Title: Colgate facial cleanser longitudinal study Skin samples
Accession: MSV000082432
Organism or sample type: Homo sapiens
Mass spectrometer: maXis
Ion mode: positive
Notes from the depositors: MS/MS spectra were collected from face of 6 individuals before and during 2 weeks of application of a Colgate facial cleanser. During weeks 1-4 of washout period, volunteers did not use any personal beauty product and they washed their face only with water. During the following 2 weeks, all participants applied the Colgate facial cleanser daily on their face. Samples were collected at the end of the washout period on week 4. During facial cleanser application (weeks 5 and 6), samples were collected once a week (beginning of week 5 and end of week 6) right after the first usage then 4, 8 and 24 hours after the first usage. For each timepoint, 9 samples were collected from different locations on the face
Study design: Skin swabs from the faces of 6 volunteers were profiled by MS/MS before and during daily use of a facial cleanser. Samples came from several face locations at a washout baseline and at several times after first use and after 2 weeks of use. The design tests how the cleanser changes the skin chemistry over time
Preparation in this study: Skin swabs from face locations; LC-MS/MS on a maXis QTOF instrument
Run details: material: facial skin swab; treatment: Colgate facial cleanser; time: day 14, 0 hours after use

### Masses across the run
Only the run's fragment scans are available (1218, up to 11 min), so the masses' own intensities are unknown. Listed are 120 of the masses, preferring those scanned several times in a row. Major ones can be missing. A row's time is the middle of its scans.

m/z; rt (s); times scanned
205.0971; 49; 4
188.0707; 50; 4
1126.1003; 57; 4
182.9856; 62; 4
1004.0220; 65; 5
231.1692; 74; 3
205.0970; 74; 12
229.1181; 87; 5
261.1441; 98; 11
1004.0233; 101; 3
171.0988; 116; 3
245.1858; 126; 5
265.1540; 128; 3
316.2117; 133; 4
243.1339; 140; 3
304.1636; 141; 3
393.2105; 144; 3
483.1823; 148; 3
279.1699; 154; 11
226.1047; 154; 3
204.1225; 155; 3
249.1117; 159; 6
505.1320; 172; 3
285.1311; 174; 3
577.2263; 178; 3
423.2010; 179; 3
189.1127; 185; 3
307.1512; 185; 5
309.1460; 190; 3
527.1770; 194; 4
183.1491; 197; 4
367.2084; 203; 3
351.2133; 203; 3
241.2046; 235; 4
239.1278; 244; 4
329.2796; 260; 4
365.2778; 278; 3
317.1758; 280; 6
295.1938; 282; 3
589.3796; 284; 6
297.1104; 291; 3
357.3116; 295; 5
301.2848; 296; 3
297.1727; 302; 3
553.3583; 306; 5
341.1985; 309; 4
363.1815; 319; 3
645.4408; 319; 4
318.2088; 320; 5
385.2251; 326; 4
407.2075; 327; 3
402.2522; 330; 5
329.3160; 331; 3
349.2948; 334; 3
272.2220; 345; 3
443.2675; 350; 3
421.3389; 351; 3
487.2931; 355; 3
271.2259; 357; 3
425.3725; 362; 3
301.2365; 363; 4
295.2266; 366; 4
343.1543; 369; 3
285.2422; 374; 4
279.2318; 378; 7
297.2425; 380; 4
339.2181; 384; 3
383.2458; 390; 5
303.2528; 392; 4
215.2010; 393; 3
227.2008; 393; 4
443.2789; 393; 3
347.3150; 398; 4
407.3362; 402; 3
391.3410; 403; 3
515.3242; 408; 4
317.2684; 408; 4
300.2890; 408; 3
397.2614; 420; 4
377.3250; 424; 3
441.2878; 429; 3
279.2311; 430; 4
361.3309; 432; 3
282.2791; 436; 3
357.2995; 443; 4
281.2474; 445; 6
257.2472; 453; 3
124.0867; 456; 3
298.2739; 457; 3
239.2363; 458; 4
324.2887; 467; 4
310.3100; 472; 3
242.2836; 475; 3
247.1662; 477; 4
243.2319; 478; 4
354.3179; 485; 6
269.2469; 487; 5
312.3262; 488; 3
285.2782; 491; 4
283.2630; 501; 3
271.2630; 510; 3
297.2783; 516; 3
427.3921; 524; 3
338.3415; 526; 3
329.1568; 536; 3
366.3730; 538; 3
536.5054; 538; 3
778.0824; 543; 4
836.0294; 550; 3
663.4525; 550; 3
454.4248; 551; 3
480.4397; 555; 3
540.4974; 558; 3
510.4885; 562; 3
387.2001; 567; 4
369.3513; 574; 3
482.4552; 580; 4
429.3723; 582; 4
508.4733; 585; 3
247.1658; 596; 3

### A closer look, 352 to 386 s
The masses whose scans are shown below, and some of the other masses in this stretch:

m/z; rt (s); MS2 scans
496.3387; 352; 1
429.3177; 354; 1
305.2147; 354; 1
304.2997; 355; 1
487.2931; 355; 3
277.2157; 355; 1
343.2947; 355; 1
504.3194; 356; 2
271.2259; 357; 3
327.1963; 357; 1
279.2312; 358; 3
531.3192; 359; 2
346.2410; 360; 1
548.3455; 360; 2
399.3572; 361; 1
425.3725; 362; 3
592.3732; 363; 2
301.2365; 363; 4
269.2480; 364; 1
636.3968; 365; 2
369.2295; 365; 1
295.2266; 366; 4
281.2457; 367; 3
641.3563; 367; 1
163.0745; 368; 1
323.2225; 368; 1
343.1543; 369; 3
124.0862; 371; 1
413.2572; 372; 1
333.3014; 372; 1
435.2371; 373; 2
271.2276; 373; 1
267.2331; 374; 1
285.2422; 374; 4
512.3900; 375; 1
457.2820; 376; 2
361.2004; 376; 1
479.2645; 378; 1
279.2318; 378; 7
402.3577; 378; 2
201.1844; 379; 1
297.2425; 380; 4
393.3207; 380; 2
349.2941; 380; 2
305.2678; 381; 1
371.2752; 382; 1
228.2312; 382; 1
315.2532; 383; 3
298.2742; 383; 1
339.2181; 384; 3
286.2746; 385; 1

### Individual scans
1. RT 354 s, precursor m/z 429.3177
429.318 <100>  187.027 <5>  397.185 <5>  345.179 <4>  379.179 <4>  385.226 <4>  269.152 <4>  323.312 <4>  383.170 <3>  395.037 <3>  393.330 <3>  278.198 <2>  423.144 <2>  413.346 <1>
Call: The ion is C22H46NaO6+. This ion alone may not settle the call.

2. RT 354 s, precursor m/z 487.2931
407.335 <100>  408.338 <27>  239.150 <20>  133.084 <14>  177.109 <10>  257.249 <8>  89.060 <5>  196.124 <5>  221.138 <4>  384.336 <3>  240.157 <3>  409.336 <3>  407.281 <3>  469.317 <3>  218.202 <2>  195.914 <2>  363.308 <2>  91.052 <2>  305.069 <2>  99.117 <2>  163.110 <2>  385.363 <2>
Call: Likely C12-alkyl-5-ethoxy-sulfate, CCCCCCCCCCCCOCCOCCOCCOCCOCCOS(=O)(=O)O or a close isomer (C22H46O9S, [M+H]+). Confidence 0.74. Class: Organic sulfuric acids and derivatives.
Peaks:
  m/z 407.335 C22H47O6+ (SO3 lost)
  m/z 257.249 C16H33O2+
  m/z 239.150 C10H23O6+
  m/z 221.138 C10H21O5+
  m/z 89.060 C4H9O2+

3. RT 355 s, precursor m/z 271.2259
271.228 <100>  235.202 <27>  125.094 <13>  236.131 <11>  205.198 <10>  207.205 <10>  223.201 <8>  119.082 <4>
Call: Tentative composition C16H31O3+.

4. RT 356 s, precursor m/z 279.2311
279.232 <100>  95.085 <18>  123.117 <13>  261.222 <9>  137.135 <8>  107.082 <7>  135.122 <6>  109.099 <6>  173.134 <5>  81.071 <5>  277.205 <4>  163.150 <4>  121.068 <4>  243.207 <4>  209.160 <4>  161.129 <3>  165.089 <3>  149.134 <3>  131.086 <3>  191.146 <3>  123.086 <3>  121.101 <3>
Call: The ion is C18H31O2+.

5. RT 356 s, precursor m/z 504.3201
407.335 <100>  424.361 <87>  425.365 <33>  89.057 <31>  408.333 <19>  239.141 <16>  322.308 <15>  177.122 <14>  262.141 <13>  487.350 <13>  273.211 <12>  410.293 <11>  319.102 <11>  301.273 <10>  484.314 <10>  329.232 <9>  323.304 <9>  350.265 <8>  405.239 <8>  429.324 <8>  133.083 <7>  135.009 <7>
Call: Appears at about the same time as scan 2, and the two masses fit one molecule, C22H46O9S, as [M+H]+ there and [M+NH4]+ here. Tentatively C12-alkyl-5-ethoxy-sulfate, CCCCCCCCCCCCOCCOCCOCCOCCOCCOS(=O)(=O)O or a related isomer (C22H46O9S, [M+NH4]+). A better scan would help confirm this. Confidence 0.57.
Peaks:
  m/z 410.293 C20H44NO5S+ (C2H6O4 lost)
  m/z 408.333 C21H46NO6+ (CH4O3S lost)
  m/z 407.335 C22H47O6+ (H3NO3S lost)
  m/z 322.308 C21H40NO+
  m/z 301.273 C18H37O3+
  m/z 239.141 C17H19O+

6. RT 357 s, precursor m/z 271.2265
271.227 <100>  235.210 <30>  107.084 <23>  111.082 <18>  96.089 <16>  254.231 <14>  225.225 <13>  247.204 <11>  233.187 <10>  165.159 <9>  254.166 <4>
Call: Tentative composition C16H31O3+.

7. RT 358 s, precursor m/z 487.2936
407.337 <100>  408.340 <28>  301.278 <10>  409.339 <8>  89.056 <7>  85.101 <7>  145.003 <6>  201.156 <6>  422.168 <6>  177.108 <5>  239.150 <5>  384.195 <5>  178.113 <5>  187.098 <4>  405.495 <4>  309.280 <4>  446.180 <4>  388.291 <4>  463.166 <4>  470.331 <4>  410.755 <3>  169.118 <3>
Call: Tentatively C12-alkyl-5-ethoxy-sulfate, CCCCCCCCCCCCOCCOCCOCCOCCOCCOS(=O)(=O)O or a related isomer (C22H46O9S, [M+H]+). This ion alone may not settle the call. Confidence 0.57.
Peaks:
  m/z 407.337 C22H47O6+ (SO3 lost)
  m/z 239.150 C10H23O6+
  m/z 85.101 C6H13+

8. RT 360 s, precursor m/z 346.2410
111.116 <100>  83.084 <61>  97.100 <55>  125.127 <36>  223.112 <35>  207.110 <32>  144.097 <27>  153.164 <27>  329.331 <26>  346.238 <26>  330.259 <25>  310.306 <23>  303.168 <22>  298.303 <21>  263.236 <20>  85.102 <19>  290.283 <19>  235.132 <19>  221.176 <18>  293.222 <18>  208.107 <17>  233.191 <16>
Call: Tentative composition C18H36NO3S+.

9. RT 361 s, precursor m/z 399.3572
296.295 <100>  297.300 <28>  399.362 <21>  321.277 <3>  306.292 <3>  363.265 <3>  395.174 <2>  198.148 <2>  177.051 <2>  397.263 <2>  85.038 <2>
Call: Likely pendecamaine, CCCCCCCCCCCCCCCC(=O)NCCC[N+](C)(C)CC(=O)[O-] or a close isomer (C23H46N2O3, [M+H]+). Confidence 0.80.
Peaks:
  m/z 399.362 precursor
  m/z 296.295 C19H38NO+

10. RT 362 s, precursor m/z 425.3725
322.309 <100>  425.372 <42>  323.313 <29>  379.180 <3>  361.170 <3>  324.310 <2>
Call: Tentatively CCCCCCCCC=CCCCCCCCC(=O)NCCC[N+](C)(C)CC(=O)[O-] or a related isomer (C25H48N2O3, [M+H]+). Confidence 0.69.
Peaks:
  m/z 425.372 precursor
  m/z 322.309 C21H40NO+

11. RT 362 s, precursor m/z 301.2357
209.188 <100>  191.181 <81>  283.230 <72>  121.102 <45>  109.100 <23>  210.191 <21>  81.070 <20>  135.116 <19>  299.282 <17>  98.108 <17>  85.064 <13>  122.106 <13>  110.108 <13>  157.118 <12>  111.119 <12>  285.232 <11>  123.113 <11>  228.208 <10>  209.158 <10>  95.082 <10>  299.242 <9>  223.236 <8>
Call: Ion C17H33O4+, likely [M+H]+ of C17H32O4; structure open. Confidence 0.80. Class: Glycerolipids.
Peaks:
  m/z 209.188 C14H25O+ (C3H8O3 lost)
  m/z 191.181 C14H23+
  m/z 135.116 C10H15+
  m/z 121.102 C9H13+
  m/z 109.100 C8H13+
  m/z 85.064 C5H9O+
  m/z 81.070 C6H9+

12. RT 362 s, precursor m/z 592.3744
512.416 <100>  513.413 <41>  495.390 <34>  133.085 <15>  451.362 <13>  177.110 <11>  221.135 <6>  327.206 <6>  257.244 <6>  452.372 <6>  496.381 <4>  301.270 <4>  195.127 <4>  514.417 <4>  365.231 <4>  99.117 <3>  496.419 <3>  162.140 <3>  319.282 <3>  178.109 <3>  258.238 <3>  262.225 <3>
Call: Tentative composition C26H58NO11S+.

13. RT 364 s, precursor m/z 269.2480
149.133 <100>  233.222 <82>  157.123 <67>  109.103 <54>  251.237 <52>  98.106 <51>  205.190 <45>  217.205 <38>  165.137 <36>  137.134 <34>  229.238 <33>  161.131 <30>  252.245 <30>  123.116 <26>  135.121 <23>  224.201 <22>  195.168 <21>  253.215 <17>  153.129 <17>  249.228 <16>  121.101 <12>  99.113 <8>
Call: Tentative composition C17H33O2+. Some main peaks are unassigned, so the spectrum may be mixed.

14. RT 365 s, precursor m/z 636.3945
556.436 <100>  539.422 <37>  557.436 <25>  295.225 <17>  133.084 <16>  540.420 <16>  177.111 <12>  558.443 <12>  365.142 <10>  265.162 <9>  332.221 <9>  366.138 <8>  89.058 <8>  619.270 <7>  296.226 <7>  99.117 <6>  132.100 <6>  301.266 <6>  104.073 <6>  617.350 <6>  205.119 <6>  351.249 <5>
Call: Tentative composition C28H62NO12S+. A better scan would help confirm this.

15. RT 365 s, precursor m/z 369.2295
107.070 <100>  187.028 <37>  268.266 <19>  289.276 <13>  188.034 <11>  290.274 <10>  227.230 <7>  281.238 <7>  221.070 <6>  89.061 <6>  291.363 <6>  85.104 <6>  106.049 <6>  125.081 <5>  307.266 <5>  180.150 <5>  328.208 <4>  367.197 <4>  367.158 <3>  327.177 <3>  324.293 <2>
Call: Fragments with one fitting formula: 107.070 C4H11O3+, 106.049 C3H8NO3+.

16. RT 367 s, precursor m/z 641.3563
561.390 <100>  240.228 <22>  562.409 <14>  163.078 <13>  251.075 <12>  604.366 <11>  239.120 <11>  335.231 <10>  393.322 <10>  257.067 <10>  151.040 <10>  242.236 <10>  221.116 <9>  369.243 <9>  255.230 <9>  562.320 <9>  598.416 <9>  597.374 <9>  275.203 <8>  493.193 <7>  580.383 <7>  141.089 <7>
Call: Tentative composition C28H58NaO12S+. This ion alone may not settle the call. Some main peaks are unassigned, so the spectrum may be mixed.

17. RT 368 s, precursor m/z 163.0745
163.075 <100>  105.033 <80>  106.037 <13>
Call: The ion is C10H11O2+. May be an in-source fragment. Confidence 1.00.
Peaks:
  m/z 163.075 precursor
  m/z 105.033 C7H5O+ (C3H6O lost)

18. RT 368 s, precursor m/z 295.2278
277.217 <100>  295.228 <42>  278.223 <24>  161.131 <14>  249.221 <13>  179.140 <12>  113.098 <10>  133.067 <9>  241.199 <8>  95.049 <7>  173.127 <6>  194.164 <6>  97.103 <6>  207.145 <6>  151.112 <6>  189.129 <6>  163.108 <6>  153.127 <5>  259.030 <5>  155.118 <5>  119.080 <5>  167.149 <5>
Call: Ion C18H31O3+, likely [M+H]+ of C18H30O3; structure open. Confidence 0.81.
Peaks:
  m/z 295.228 precursor
  m/z 277.217 C18H29O2+ (H2O lost)
  m/z 249.221 C17H29O+ (CH2O2 lost)
  m/z 153.127 C10H17O+
  m/z 151.112 C10H15O+
  m/z 95.049 C6H7O+

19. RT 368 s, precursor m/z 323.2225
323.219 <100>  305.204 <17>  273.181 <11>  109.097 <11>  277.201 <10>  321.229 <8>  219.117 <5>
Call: Tentative composition C19H31O4+. A better scan would help confirm this.

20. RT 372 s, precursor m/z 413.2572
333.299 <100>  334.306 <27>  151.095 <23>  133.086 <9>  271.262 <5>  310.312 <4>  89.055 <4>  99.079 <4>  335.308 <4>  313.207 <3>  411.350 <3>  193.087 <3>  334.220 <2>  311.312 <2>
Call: Tentatively 2-[2-(2-tridecoxyethoxy)ethoxy]ethyl hydrogen sulfate, CCCCCCCCCCCCCOCCOCCOCCOS(=O)(=O)O or a related isomer (C19H40O7S, [M+H]+). Confidence 0.58.
Peaks:
  m/z 333.299 C19H41O4+ (SO3 lost)
  m/z 271.262 C17H35O2+
  m/z 151.095 C6H15O4+
  m/z 133.086 C6H13O3+

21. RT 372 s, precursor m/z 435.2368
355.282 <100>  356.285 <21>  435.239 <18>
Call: Appears at about the same time as scan 20, and together they fit one molecule, C19H40O7S, as [M+H]+ there and [M+Na]+ here. The ion is then C19H40NaO7S+.
Peaks:
  m/z 435.239 precursor
  m/z 355.282 C19H40NaO4+ (SO3 lost)
Structure candidates for C19H40O7S [M+Na]+, most likely first:
  2-[2-(2-tridecoxyethoxy)ethoxy]ethyl hydrogen sulfate, CCCCCCCCCCCCCOCCOCCOCCOS(=O)(=O)O, p=0.40
  something else, p=0.60

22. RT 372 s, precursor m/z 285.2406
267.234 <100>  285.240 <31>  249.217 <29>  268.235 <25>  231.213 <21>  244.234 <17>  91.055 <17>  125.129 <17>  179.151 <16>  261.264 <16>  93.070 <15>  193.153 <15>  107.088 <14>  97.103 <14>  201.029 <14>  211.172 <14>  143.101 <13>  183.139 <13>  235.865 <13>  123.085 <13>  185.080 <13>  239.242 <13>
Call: Tentative composition C17H33O3+.

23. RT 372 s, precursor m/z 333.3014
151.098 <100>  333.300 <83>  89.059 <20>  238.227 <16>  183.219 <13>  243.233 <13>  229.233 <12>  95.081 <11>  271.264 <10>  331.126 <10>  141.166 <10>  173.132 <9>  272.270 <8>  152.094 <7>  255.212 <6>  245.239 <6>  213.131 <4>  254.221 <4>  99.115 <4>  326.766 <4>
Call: Tentative composition C19H41O4+. A better scan would help confirm this.

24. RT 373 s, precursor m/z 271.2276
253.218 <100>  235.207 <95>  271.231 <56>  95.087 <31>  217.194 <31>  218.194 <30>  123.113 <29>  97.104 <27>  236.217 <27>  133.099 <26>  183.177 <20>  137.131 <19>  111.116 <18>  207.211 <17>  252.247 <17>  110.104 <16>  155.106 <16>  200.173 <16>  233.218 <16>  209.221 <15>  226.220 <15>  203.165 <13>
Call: Mass differences fit H2O to 253.218, 2 H2O to 235.207, 3 H2O to 217.194, CH2O2 + H2O to 207.211. Fragments with one fitting formula: 111.116 C8H15+.

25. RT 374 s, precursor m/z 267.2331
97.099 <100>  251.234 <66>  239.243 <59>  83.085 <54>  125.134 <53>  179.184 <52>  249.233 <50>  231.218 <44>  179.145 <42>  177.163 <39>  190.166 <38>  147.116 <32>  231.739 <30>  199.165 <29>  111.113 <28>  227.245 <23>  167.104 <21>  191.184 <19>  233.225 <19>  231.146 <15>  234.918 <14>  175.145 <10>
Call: Fragments with one fitting formula: 125.134 C9H17+, 83.085 C6H11+.

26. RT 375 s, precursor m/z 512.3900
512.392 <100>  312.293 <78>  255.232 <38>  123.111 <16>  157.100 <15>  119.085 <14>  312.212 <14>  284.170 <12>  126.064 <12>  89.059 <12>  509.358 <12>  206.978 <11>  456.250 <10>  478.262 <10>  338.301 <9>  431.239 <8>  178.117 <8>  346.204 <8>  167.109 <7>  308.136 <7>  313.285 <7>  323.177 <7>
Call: Tentative composition C29H54NO6+. A better scan would help confirm this.

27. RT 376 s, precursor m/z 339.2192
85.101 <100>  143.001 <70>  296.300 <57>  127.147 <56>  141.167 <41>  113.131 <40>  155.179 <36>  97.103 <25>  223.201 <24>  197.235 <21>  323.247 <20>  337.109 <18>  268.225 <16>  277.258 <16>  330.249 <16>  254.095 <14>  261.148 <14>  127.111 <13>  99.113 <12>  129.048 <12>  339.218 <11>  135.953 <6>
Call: Tentative composition C16H35O5S+. Confidence 0.65. Class: Organic sulfuric acids and derivatives.
Peaks:
  m/z 339.218 precursor
  m/z 155.179 C11H23+
  m/z 143.001 C2H7O5S+
  m/z 127.147 C9H19+
  m/z 127.111 C8H15O+
  m/z 113.131 C8H17+
  m/z 85.101 C6H13+
Structure candidates for C16H34O5S [M+H]+, most likely first:
  2-tetradecoxyethyl hydrogen sulfate, CCCCCCCCCCCCCCOCCOS(=O)(=O)O, p=0.38
  2-tetradecan-2-yloxyethyl hydrogen sulfate, CCCCCCCCCCCCC(C)OCCOS(=O)(=O)O, p=0.06
  2,4-dimethyldodecyl ethoxy sulfate, CCCCCCCCC(C)CC(C)COS(=O)(=O)OOCC, p=0.04
  something else, p=0.52

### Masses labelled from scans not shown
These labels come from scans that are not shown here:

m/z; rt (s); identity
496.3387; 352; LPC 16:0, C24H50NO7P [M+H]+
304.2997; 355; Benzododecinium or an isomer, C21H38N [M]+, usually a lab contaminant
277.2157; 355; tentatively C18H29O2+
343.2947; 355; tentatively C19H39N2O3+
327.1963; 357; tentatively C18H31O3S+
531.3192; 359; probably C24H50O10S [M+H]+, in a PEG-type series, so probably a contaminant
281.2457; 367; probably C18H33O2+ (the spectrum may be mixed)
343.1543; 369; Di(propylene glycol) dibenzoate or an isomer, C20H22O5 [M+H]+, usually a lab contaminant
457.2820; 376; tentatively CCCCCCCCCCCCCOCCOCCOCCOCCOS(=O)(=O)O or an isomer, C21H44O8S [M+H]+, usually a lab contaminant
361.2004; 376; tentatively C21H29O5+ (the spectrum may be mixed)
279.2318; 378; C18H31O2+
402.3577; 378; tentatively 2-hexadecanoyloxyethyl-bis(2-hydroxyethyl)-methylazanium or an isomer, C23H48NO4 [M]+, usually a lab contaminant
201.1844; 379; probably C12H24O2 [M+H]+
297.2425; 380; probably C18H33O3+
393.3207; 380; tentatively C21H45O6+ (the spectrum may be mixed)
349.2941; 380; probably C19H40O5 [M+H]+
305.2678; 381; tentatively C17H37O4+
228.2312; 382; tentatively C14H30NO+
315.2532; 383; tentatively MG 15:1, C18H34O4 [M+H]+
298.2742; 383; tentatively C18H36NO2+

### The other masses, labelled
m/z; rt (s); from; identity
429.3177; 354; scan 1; probably C22H46NaO6+
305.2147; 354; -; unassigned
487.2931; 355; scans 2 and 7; likely C12-alkyl-5-ethoxy-sulfate or an isomer, C22H46O9S [M+H]+, usually a lab contaminant
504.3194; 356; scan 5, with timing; probably [M+NH4]+ of the molecule that gives 487.2931 (likely C12-alkyl-5-ethoxy-sulfate or an isomer), usually a lab contaminant
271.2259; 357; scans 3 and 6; tentatively C16H31O3+
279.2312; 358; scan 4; probably C18H31O2+
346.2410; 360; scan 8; tentatively C18H36NO3S+
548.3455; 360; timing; probably [M+NH4]+ of the molecule that gives 531.3192 (C24H50O10S), in a PEG-type series, so probably a contaminant
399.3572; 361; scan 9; likely pendecamaine or an isomer, C23H46N2O3 [M+H]+, usually a lab contaminant
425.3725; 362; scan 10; tentatively CCCCCCCCC=CCCCCCCCC(=O)NCCC[N+](C)(C)CC(=O)[O-] or an isomer, C25H48N2O3 [M+H]+, usually a lab contaminant
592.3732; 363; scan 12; tentatively C26H58NO11S+
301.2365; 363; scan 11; probably C17H32O4 [M+H]+
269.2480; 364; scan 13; tentatively C17H33O2+ (the spectrum may be mixed)
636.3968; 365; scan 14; tentatively C28H62NO12S+
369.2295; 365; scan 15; unassigned
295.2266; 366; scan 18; probably C18H30O3 [M+H]+
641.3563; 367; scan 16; tentatively C28H58NaO12S+ (the spectrum may be mixed)
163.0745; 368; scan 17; C10H11O2+
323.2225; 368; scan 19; tentatively C19H31O4+
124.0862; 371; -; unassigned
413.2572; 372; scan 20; tentatively 2-[2-(2-tridecoxyethoxy)ethoxy]ethyl hydrogen sulfate or an isomer, C19H40O7S [M+H]+, usually a lab contaminant
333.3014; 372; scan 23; tentatively C19H41O4+
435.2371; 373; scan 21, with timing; probably [M+Na]+ of the molecule that gives 413.2572 (C19H40O7S), usually a lab contaminant
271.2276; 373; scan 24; unassigned
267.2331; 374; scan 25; unassigned
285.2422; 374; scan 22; tentatively C17H33O3+
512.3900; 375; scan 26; tentatively C29H54NO6+
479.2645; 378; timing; probably [M+Na]+ of the molecule that gives 457.2820 (tentatively CCCCCCCCCCCCCOCCOCCOCCOCCOS(=O)(=O)O or an isomer), usually a lab contaminant
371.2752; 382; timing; probably [M+Na]+ of the molecule that gives 349.2941 (C19H40O5)
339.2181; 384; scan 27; tentatively C16H35O5S+
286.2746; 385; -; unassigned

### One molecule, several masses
- At 355 s, 2 masses probably come from one molecule, likely C12-alkyl-5-ethoxy-sulfate or an isomer (C22H46O9S), usually a lab contaminant: 487.2931 [M+H]+ and 504.3194 [M+NH4]+.
- At 359 s, 2 masses probably come from one molecule, C24H50O10S, in a PEG-type series, so probably a contaminant: 531.3192 [M+H]+ and 548.3455 [M+NH4]+.
- At 372 s, 2 masses probably come from one molecule, tentatively 2-[2-(2-tridecoxyethoxy)ethoxy]ethyl hydrogen sulfate or an isomer (C19H40O7S), usually a lab contaminant: 413.2572 [M+H]+ and 435.2371 [M+Na]+.
- At 376 s, 2 masses probably come from one molecule, tentatively CCCCCCCCCCCCCOCCOCCOCCOCCOS(=O)(=O)O or an isomer (C21H44O8S), usually a lab contaminant: 457.2820 [M+H]+ and 479.2645 [M+Na]+.
- At 380 s, 2 masses probably come from one molecule, C19H40O5: 349.2941 [M+H]+ and 371.2752 [M+Na]+.